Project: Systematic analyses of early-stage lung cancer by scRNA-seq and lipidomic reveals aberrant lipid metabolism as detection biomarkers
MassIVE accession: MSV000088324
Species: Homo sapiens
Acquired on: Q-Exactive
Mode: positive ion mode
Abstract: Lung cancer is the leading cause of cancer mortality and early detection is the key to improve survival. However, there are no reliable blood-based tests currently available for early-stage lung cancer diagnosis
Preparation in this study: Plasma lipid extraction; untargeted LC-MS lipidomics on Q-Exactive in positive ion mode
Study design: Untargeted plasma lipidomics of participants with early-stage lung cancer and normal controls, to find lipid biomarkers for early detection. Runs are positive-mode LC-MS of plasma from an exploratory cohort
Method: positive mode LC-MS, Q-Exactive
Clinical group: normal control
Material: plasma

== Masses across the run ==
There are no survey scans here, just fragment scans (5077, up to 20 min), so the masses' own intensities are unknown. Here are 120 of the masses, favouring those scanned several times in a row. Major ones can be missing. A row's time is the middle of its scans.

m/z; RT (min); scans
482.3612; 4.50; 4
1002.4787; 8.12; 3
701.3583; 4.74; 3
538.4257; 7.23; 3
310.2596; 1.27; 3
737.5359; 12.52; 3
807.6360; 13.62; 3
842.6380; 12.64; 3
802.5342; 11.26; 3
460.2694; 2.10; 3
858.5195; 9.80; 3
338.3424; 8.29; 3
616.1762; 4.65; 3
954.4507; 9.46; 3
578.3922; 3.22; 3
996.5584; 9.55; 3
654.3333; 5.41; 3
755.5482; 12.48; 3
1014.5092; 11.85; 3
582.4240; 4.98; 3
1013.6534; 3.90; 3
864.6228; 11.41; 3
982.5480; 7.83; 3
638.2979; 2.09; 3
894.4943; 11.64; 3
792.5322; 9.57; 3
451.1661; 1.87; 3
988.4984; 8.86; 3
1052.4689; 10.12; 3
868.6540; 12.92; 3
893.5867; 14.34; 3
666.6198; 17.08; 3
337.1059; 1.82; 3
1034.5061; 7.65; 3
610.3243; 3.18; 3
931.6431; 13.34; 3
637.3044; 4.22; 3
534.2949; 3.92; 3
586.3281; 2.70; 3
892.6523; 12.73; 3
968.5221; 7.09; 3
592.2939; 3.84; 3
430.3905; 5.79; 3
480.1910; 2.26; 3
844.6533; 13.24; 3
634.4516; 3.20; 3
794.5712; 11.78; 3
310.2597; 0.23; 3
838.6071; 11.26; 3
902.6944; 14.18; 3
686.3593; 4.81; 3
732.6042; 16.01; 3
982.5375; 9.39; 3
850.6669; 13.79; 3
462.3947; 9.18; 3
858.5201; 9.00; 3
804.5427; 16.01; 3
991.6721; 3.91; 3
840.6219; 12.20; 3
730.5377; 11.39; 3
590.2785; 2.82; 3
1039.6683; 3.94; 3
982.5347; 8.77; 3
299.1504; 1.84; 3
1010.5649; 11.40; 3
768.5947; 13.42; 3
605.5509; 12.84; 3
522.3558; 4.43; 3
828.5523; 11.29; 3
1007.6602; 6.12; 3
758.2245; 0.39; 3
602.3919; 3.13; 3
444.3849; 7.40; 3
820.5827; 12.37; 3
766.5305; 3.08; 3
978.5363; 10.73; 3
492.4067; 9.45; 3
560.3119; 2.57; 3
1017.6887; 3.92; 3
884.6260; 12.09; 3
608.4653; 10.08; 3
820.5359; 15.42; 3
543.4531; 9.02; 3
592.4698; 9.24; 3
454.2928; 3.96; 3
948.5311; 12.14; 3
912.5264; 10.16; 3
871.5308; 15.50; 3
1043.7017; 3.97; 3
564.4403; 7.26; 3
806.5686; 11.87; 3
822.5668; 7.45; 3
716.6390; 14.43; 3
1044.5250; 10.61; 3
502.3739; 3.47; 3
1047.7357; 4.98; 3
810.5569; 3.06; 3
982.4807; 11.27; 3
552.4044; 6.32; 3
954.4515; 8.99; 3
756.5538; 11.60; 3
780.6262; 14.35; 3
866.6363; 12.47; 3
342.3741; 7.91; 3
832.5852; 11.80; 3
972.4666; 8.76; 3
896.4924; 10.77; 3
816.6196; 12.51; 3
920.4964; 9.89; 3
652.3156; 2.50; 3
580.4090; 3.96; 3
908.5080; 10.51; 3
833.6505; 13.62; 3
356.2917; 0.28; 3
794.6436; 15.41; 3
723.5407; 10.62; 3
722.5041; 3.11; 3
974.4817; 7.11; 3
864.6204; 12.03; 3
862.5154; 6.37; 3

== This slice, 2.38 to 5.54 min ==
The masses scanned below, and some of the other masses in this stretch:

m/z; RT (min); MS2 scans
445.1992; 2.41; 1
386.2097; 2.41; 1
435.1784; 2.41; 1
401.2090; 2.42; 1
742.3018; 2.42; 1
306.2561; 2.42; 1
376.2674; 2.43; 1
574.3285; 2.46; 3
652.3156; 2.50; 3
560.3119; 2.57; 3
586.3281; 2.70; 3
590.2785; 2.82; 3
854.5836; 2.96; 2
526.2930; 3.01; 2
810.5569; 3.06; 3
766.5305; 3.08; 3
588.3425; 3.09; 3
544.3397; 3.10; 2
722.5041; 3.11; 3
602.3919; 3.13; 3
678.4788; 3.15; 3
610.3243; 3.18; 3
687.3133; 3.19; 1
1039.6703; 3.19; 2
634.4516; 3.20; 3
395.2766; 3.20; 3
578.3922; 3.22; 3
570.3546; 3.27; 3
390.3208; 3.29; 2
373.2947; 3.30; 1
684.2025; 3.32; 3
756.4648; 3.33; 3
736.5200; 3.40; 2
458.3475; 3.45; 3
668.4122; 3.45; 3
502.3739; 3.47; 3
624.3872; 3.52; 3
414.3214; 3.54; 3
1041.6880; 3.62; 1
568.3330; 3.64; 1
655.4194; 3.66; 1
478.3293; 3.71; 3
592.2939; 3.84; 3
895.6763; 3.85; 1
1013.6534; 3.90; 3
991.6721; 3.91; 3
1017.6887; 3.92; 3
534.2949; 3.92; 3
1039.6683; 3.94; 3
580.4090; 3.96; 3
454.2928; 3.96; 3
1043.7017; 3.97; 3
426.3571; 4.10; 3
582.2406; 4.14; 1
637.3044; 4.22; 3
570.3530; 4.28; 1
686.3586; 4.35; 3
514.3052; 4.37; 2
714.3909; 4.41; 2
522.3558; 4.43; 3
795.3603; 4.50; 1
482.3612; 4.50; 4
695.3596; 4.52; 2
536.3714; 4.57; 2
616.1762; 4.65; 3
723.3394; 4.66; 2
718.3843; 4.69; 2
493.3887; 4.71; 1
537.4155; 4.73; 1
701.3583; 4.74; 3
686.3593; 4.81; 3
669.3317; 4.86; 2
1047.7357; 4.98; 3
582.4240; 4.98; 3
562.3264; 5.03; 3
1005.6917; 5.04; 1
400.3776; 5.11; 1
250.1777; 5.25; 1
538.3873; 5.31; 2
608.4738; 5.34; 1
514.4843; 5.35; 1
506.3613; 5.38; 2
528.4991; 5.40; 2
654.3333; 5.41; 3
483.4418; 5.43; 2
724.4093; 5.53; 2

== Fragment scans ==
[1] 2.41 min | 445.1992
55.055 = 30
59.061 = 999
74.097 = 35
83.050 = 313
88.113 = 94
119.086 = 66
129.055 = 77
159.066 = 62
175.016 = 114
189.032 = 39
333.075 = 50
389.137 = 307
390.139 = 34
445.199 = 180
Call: Mass differences fit C4H8 to 389.137. Small ions: 119.086 C9H11+, 88.113 C5H14N+, 59.061 C2H7N2+.

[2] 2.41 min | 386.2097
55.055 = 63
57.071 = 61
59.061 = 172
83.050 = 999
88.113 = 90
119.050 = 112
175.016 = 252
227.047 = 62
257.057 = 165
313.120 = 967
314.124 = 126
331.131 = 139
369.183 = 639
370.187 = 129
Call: Best ion formula, uncertain: C19H33NO5P+. (p = 0.64).
Assigned peaks:
55.055 = C4H7+
57.071 = C4H9+
83.050 = C5H7O+
119.050 = C8H7O+
175.016 = C6H8O4P+
227.047 = C10H12O4P+
257.057 = C11H14O5P+
313.120 = C15H22O5P+ loss of C4H11N
369.183 = C19H30O5P+ loss of NH3

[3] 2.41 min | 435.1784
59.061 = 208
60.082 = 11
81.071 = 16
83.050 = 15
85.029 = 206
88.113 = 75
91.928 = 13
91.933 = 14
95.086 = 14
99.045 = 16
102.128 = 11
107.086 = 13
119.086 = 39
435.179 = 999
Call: Best ion formula, uncertain: C24H28NaO6+. Another ion of the same compound would help confirm this.

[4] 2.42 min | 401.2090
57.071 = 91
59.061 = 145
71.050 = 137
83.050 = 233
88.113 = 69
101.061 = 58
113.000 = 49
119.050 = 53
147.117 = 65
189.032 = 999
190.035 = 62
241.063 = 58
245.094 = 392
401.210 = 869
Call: Best ion formula, uncertain: C20H34O6P+. (p = 0.61).
Assigned peaks:
57.071 = C4H9+
71.050 = C4H7O+
83.050 = C5H7O+
101.061 = C5H9O2+
113.000 = CH6O4P+
119.050 = C8H7O+
147.117 = C11H15+
189.032 = C7H10O4P+
241.063 = C11H14O4P+
245.094 = C11H18O4P+
401.210 = C20H34O6P+ (precursor)

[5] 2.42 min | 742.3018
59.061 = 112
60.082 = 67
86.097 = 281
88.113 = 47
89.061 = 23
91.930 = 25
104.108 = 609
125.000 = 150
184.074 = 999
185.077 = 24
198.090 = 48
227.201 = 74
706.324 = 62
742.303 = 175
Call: Small ions: 104.108 C5H14NO+, 86.097 C5H12N+, 60.082 C3H10N+, 59.061 C2H7N2+.

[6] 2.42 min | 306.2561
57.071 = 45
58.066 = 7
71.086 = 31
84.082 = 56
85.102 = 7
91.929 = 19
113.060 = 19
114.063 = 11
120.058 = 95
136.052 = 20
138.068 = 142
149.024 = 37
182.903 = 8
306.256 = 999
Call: [M]+ of C17H37ClNO; probably (3-chloro-2-hydroxypropyl)-dodecyl-dimethylazanium, CCCCCCCCCCCC[N+](C)(C)CC(O)CCl or a near isomer. (p = 0.74).
Assigned peaks:
57.071 = C4H9+
58.066 = C3H8N+
71.086 = C5H11+
84.082 = C5H10N+
85.102 = C6H13+
120.058 = C5H11ClN+
136.052 = C5H11ClNO+
138.068 = C5H13ClNO+
306.256 = C17H37ClNO+ (precursor)

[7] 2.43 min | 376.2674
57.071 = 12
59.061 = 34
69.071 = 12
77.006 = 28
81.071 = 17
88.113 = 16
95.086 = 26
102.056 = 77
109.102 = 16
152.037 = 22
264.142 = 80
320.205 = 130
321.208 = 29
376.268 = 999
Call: Composition C17H39NNaO6+; not identified further. Another ion of the same compound would help confirm this.

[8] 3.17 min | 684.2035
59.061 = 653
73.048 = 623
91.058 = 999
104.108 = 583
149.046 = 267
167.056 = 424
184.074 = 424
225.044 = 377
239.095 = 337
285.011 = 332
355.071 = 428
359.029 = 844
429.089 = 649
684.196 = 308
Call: Likely siloxane background ion. (p = 0.95)

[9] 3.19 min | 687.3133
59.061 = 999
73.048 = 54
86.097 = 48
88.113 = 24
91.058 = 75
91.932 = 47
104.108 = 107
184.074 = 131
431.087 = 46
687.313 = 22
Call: Small ions: 104.108 C5H14NO+, 59.061 C2H7N2+.

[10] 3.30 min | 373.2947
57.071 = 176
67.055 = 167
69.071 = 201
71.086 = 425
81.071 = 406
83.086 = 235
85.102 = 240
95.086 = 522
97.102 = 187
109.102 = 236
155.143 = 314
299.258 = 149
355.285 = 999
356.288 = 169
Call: [M+H]+ of MG 18:1;O, C21H40O5. (p = 0.91).
Assigned peaks:
57.071 = C4H9+
67.055 = C5H7+
69.071 = C5H9+
71.086 = C5H11+
81.071 = C6H9+
83.086 = C6H11+
85.102 = C6H13+
95.086 = C7H11+
97.102 = C7H13+
109.102 = C8H13+
155.143 = C10H19O+
299.258 = C18H35O3+ loss of C3H6O2
355.285 = C21H39O4+ loss of H2O

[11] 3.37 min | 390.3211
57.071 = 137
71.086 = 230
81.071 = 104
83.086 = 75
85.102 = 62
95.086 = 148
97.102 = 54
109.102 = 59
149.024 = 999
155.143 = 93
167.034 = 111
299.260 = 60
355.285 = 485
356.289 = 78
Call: Elutes with scan 10, and together they fit one molecule, C21H40O5, as [M+H]+ there and [M+NH4]+ here. That would make the ion C21H44NO5+.

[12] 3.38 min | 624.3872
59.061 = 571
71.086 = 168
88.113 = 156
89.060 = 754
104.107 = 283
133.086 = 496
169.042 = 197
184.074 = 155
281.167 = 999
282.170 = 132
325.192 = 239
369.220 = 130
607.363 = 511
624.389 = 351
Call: Mass differences fit NH3 to 607.363. Small ions: 104.107 C5H14NO+, 89.060 C4H9O2+, 88.113 C5H14N+, 71.086 C5H11+, 59.061 C2H7N2+.

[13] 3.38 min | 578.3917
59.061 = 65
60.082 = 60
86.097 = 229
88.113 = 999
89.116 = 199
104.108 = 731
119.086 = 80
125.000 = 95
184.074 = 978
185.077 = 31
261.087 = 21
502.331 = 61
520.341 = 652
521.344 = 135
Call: Small ions: 119.086 C9H11+, 104.108 C5H14NO+, 88.113 C5H14N+, 86.097 C5H12N+, 60.082 C3H10N+, 59.061 C2H7N2+.

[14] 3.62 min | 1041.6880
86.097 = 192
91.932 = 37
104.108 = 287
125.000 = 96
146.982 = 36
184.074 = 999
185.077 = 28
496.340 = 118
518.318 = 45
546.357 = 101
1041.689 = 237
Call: Small ions: 104.108 C5H14NO+, 86.097 C5H12N+.

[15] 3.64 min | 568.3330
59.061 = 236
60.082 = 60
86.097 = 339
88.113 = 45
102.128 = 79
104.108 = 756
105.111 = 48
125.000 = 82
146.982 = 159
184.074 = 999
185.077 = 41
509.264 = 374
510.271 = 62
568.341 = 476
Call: Best ion formula, uncertain: C28H52NNaO7P+. (p = 0.77). Likely class: Glycerophospholipids.
Assigned peaks:
60.082 = C3H10N+
86.097 = C5H12N+
88.113 = C5H14N+
102.128 = C6H16N+
104.108 = C5H14NO+
146.982 = C2H5NaO4P+
509.264 = C25H43NaO7P+ loss of C3H9N
568.341 = C28H52NNaO7P+ (precursor)

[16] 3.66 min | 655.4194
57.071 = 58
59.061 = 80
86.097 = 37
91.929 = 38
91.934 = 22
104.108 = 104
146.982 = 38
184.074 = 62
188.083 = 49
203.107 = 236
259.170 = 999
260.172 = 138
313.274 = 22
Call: Small ions: 104.108 C5H14NO+, 59.061 C2H7N2+, 57.071 C4H9+.

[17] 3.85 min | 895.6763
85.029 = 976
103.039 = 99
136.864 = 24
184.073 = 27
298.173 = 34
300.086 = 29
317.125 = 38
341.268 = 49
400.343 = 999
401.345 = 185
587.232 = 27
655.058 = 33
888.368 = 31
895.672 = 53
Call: Small ions: 103.039 C4H7O3+, 85.029 C4H5O2+.

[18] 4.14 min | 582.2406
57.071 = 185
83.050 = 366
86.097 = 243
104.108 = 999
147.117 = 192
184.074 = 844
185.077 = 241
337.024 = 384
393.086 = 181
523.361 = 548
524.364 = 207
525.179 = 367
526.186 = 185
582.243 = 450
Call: Small ions: 147.117 C11H15+, 104.108 C5H14NO+, 86.097 C5H12N+, 57.071 C4H9+.

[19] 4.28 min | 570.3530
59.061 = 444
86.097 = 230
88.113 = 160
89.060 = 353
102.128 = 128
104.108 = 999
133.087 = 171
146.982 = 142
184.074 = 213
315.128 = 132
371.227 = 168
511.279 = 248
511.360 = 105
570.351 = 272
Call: Likely formula C28H54NO7P ([M+Na]+, ion C28H54NNaO7P+). (p = 0.86). Likely class: Glycerophospholipids.
Assigned peaks:
86.097 = C5H12N+
88.113 = C5H14N+
102.128 = C6H16N+
104.108 = C5H14NO+
146.982 = C2H5NaO4P+
371.227 = C19H34NO4P+•
511.279 = C25H45NaO7P+ loss of C3H9N
570.351 = C28H54NNaO7P+ (precursor)

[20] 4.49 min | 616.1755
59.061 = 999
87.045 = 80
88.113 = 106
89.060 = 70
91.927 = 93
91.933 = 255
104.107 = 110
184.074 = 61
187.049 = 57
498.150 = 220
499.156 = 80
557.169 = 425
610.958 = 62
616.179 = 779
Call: Small ions: 104.107 C5H14NO+, 89.060 C4H9O2+, 88.113 C5H14N+, 87.045 C4H7O2+, 59.061 C2H7N2+.

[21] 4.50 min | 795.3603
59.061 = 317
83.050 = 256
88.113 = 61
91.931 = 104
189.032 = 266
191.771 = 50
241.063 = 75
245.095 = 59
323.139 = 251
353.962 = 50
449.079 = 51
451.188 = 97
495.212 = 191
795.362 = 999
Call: Small ions: 88.113 C5H14N+, 59.061 C2H7N2+.

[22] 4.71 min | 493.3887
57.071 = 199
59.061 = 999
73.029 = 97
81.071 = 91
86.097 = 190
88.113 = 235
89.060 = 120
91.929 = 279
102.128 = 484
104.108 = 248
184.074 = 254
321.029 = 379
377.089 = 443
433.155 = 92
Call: Small ions: 104.108 C5H14NO+, 102.128 C6H16N+, 89.060 C4H9O2+, 88.113 C5H14N+, 86.097 C5H12N+, 81.071 C6H9+, 73.029 C3H5O2+, 59.061 C2H7N2+, 57.071 C4H9+.

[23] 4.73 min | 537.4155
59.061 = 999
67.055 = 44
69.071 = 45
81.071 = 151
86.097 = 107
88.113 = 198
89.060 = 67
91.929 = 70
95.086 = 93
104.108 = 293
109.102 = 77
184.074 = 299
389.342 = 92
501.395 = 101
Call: Mass differences fit 2 H2O to 501.395. Small ions: 109.102 C8H13+, 104.108 C5H14NO+, 95.086 C7H11+, 89.060 C4H9O2+, 88.113 C5H14N+, 86.097 C5H12N+, 81.071 C6H9+, 59.061 C2H7N2+.

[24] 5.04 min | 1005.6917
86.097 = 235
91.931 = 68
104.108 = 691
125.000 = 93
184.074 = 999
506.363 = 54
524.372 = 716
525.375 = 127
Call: Small ions: 104.108 C5H14NO+, 86.097 C5H12N+.

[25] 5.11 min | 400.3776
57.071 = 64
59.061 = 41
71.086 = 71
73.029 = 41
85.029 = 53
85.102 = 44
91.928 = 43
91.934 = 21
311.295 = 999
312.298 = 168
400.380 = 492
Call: Likely formula C24H50NO3 ([M]+, ion C24H50NO3+). (p = 0.81).
Candidates for C24H50NO3 [M]+, with the chance of each:
2-hydroxyethyl-dimethyl-(2-octadecanoyloxyethyl)azanium, CCCCCCCCCCCCCCCCCC(=O)OCC[N+](C)(C)CCO, p=0.49
not listed, p=0.51
Assigned peaks:
57.071 = C4H9+
71.086 = C5H11+
73.029 = C3H5O2+
85.029 = C4H5O2+
85.102 = C6H13+
311.295 = C20H39O2+ loss of C4H11NO
400.380 = C24H50NO3+ (precursor)

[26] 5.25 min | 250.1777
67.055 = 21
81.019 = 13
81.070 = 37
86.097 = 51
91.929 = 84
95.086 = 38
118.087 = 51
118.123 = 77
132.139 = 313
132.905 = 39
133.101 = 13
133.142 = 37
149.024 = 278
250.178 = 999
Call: Composition C13H25NNaO2+; not identified further. Another ion of the same compound would help confirm this. (p = 0.96).
Assigned peaks:
67.055 = C5H7+
81.070 = C6H9+
86.097 = C5H12N+
95.086 = C7H11+
118.087 = C5H12NO2+
118.123 = C6H16NO+
132.139 = C7H18NO+
133.101 = C10H13+
250.178 = C13H25NNaO2+ (precursor)

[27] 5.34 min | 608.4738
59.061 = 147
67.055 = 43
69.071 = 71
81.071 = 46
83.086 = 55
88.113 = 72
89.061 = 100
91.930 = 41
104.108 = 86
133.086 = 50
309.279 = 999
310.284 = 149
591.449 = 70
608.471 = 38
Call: Likely formula C32H62O9 ([M+NH4]+, ion C32H66NO9+). (p = 0.95). Likely class: Fatty Acyls.
Candidates for C32H62O9 [M+NH4]+, with the chance of each:
CCCCCCCCC=CCCCCCCCC(=O)OCCOCCOCCOCCOCCOCCOCCO (in silico), p=0.17
not listed, p=0.83
Assigned peaks:
67.055 = C5H7+
69.071 = C5H9+
81.071 = C6H9+
83.086 = C6H11+
309.279 = C20H37O2+
591.449 = C32H63O9+ loss of NH3
608.471 = C32H66NO9+ (precursor)

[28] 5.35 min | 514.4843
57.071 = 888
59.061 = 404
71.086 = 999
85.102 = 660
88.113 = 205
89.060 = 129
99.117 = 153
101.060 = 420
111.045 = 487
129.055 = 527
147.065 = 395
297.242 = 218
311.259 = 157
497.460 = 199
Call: Composition C31H64NO4+; not identified further. (p = 1.00). Likely class: Fatty Acyls.
Assigned peaks:
57.071 = C4H9+
71.086 = C5H11+
85.102 = C6H13+
99.117 = C7H15+
101.060 = C5H9O2+
111.045 = C6H7O2+
129.055 = C6H9O3+
147.065 = C6H11O4+
497.460 = C31H61O4+ loss of NH3

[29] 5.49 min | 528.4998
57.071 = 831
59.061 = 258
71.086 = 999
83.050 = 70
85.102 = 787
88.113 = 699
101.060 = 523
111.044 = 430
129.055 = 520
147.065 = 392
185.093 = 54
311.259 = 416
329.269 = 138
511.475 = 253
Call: Composition C32H66NO4+; not identified further. (p = 0.95). Likely class: Fatty Acyls.
Assigned peaks:
57.071 = C4H9+
71.086 = C5H11+
83.050 = C5H7O+
85.102 = C6H13+
101.060 = C5H9O2+
111.044 = C6H7O2+
129.055 = C6H9O3+
147.065 = C6H11O4+
329.269 = C19H37O4+
511.475 = C32H63O4+ loss of NH3

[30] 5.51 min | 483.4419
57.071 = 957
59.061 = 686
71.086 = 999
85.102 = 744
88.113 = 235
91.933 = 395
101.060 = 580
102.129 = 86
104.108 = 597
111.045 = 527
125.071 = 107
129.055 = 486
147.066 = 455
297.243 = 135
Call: Likely formula C30H58O4 ([M+H]+, ion C30H59O4+). (p = 0.91). Likely class: Fatty Acyls.
Candidates for C30H58O4 [M+H]+, with the chance of each:
bis(10-methylundecyl) hexanedioate, CC(C)CCCCCCCCCOC(=O)CCCCC(=O)OCCCCCCCCCC(C)C, p=0.09
didodecyl hexanedioate, CCCCCCCCCCCCOC(=O)CCCCC(=O)OCCCCCCCCCCCC, p=0.08
bis(2-ethyldecyl) hexanedioate, CCCCCCCCC(CC)COC(=O)CCCCC(=O)OCC(CC)CCCCCCCC, p=0.04
bis(2-butyloctyl) hexanedioate, CCCCCCC(CCCC)COC(=O)CCCCC(=O)OCC(CCCC)CCCCCC, p=0.03
not listed, p=0.76
Assigned peaks:
57.071 = C4H9+
71.086 = C5H11+
85.102 = C6H13+
101.060 = C5H9O2+
111.045 = C6H7O2+
129.055 = C6H9O3+
147.066 = C6H11O4+
297.243 = C18H33O3+

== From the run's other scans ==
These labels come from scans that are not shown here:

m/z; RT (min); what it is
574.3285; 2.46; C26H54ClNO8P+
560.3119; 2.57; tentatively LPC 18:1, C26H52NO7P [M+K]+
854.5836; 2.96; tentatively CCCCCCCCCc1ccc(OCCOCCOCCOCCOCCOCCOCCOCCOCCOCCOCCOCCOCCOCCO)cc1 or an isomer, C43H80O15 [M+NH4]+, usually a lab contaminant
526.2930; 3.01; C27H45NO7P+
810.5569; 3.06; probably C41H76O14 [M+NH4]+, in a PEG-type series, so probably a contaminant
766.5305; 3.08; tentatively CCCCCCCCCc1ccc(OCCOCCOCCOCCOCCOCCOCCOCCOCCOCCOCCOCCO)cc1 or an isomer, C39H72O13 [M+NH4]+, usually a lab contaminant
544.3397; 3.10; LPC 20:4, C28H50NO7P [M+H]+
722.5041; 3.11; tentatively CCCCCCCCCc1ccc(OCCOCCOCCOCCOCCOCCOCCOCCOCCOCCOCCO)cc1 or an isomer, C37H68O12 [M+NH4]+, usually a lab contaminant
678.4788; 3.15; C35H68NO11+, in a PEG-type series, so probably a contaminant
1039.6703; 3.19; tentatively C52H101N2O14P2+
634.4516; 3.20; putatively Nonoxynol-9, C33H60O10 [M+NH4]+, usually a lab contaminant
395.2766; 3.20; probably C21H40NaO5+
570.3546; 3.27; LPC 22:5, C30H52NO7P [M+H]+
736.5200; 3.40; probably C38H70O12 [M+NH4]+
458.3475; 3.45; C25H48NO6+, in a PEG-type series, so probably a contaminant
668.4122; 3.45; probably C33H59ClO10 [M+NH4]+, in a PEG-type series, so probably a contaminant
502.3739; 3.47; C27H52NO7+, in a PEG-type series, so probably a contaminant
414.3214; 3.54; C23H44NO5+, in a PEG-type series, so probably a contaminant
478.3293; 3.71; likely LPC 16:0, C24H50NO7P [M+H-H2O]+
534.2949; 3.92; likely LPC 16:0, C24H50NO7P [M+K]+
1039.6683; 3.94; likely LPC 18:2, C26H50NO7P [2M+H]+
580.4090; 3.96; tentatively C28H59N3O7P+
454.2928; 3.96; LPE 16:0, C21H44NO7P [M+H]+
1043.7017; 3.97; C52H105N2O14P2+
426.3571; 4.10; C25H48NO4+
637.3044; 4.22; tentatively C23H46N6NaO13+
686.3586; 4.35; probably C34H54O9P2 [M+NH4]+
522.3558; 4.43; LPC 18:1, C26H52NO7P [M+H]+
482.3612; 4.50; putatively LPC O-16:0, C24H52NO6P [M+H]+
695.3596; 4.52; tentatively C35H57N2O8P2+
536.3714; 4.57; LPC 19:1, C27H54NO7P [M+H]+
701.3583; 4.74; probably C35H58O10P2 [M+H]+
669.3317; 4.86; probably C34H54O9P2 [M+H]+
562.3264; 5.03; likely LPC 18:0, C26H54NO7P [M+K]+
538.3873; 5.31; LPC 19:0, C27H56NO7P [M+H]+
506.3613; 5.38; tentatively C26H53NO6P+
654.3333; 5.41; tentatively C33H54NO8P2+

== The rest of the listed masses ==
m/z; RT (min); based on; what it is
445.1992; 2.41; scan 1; unknown
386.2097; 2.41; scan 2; tentatively C19H33NO5P+
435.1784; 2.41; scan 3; tentatively C24H28NaO6+
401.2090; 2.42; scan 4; tentatively C20H34O6P+
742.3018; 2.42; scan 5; unknown
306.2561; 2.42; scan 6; likely (3-chloro-2-hydroxypropyl)-dodecyl-dimethylazanium or an isomer, C17H37ClNO [M]+, usually a lab contaminant
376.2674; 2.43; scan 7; probably C17H39NNaO6+
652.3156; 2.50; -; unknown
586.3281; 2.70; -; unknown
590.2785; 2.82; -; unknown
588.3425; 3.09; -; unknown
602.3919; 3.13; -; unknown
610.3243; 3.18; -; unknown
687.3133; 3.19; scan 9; unknown
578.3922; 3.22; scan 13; unknown
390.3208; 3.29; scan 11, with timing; probably [M+NH4]+ of the molecule that gives 373.2947 (MG 18:1;O)
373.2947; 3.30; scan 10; MG 18:1;O, C21H40O5 [M+H]+
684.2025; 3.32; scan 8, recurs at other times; probably a siloxane background ion (perhaps background, or a peak's tail)
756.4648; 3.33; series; likely a PEG-type polymer or detergent, in a series 44.026 Da apart in neutral mass
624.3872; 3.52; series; likely a PEG-type polymer or detergent, in a series 44.026 Da apart in neutral mass
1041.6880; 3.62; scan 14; unknown
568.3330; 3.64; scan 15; tentatively C28H52NNaO7P+
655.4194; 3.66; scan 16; unknown
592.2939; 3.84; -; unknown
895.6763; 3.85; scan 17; unknown
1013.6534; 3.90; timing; probably [2M+Na]+ of the molecule that gives 534.2949 (likely LPC 16:0)
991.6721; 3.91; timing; probably [2M+H]+ of the molecule that gives 534.2949 (likely LPC 16:0)
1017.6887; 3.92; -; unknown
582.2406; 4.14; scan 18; unknown
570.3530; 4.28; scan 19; probably C28H54NO7P [M+Na]+
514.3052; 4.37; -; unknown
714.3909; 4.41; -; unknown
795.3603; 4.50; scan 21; unknown
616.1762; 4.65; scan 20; unknown
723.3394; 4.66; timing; probably [M+Na]+ of the molecule that gives 701.3583 (C35H58O10P2)
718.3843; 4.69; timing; probably [M+NH4]+ of the molecule that gives 701.3583 (C35H58O10P2)
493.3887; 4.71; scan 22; unknown
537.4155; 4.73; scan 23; unknown
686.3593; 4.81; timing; probably [M+NH4]+ of the molecule that gives 669.3317 (C34H54O9P2)
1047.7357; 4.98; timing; probably [2M+H]+ of the molecule that gives 562.3264 (likely LPC 18:0)
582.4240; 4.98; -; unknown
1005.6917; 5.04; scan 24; unknown
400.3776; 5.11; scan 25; probably C24H50NO3 [M]+
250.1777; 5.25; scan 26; probably C13H25NNaO2+
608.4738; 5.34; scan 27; probably C32H62O9 [M+NH4]+
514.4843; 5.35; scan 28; C31H64NO4+
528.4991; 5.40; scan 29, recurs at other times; C32H66NO4+ (perhaps background, or a peak's tail)
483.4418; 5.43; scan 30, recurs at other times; probably C30H58O4 [M+H]+ (perhaps background, or a peak's tail)
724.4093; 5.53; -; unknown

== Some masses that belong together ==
- At 3.30 min, 2 masses probably come from one molecule, MG 18:1;O (C21H40O5): 373.2947 [M+H]+ and 390.3208 [M+NH4]+.
- At 3.92 min, 3 masses probably come from one molecule, likely LPC 16:0 (C24H50NO7P): 534.2949 [M+K]+, 991.6721 [2M+H]+ and 1013.6534 [2M+Na]+.
- At 4.74 min, 3 masses probably come from one molecule, C35H58O10P2: 701.3583 [M+H]+, 723.3394 [M+Na]+ and 718.3843 [M+NH4]+.
- At 4.86 min, 2 masses probably come from one molecule, C34H54O9P2: 669.3317 [M+H]+ and 686.3593 [M+NH4]+.
- At 5.03 min, 2 masses probably come from one molecule, likely LPC 18:0 (C26H54NO7P): 562.3264 [M+K]+ and 1047.7357 [2M+H]+.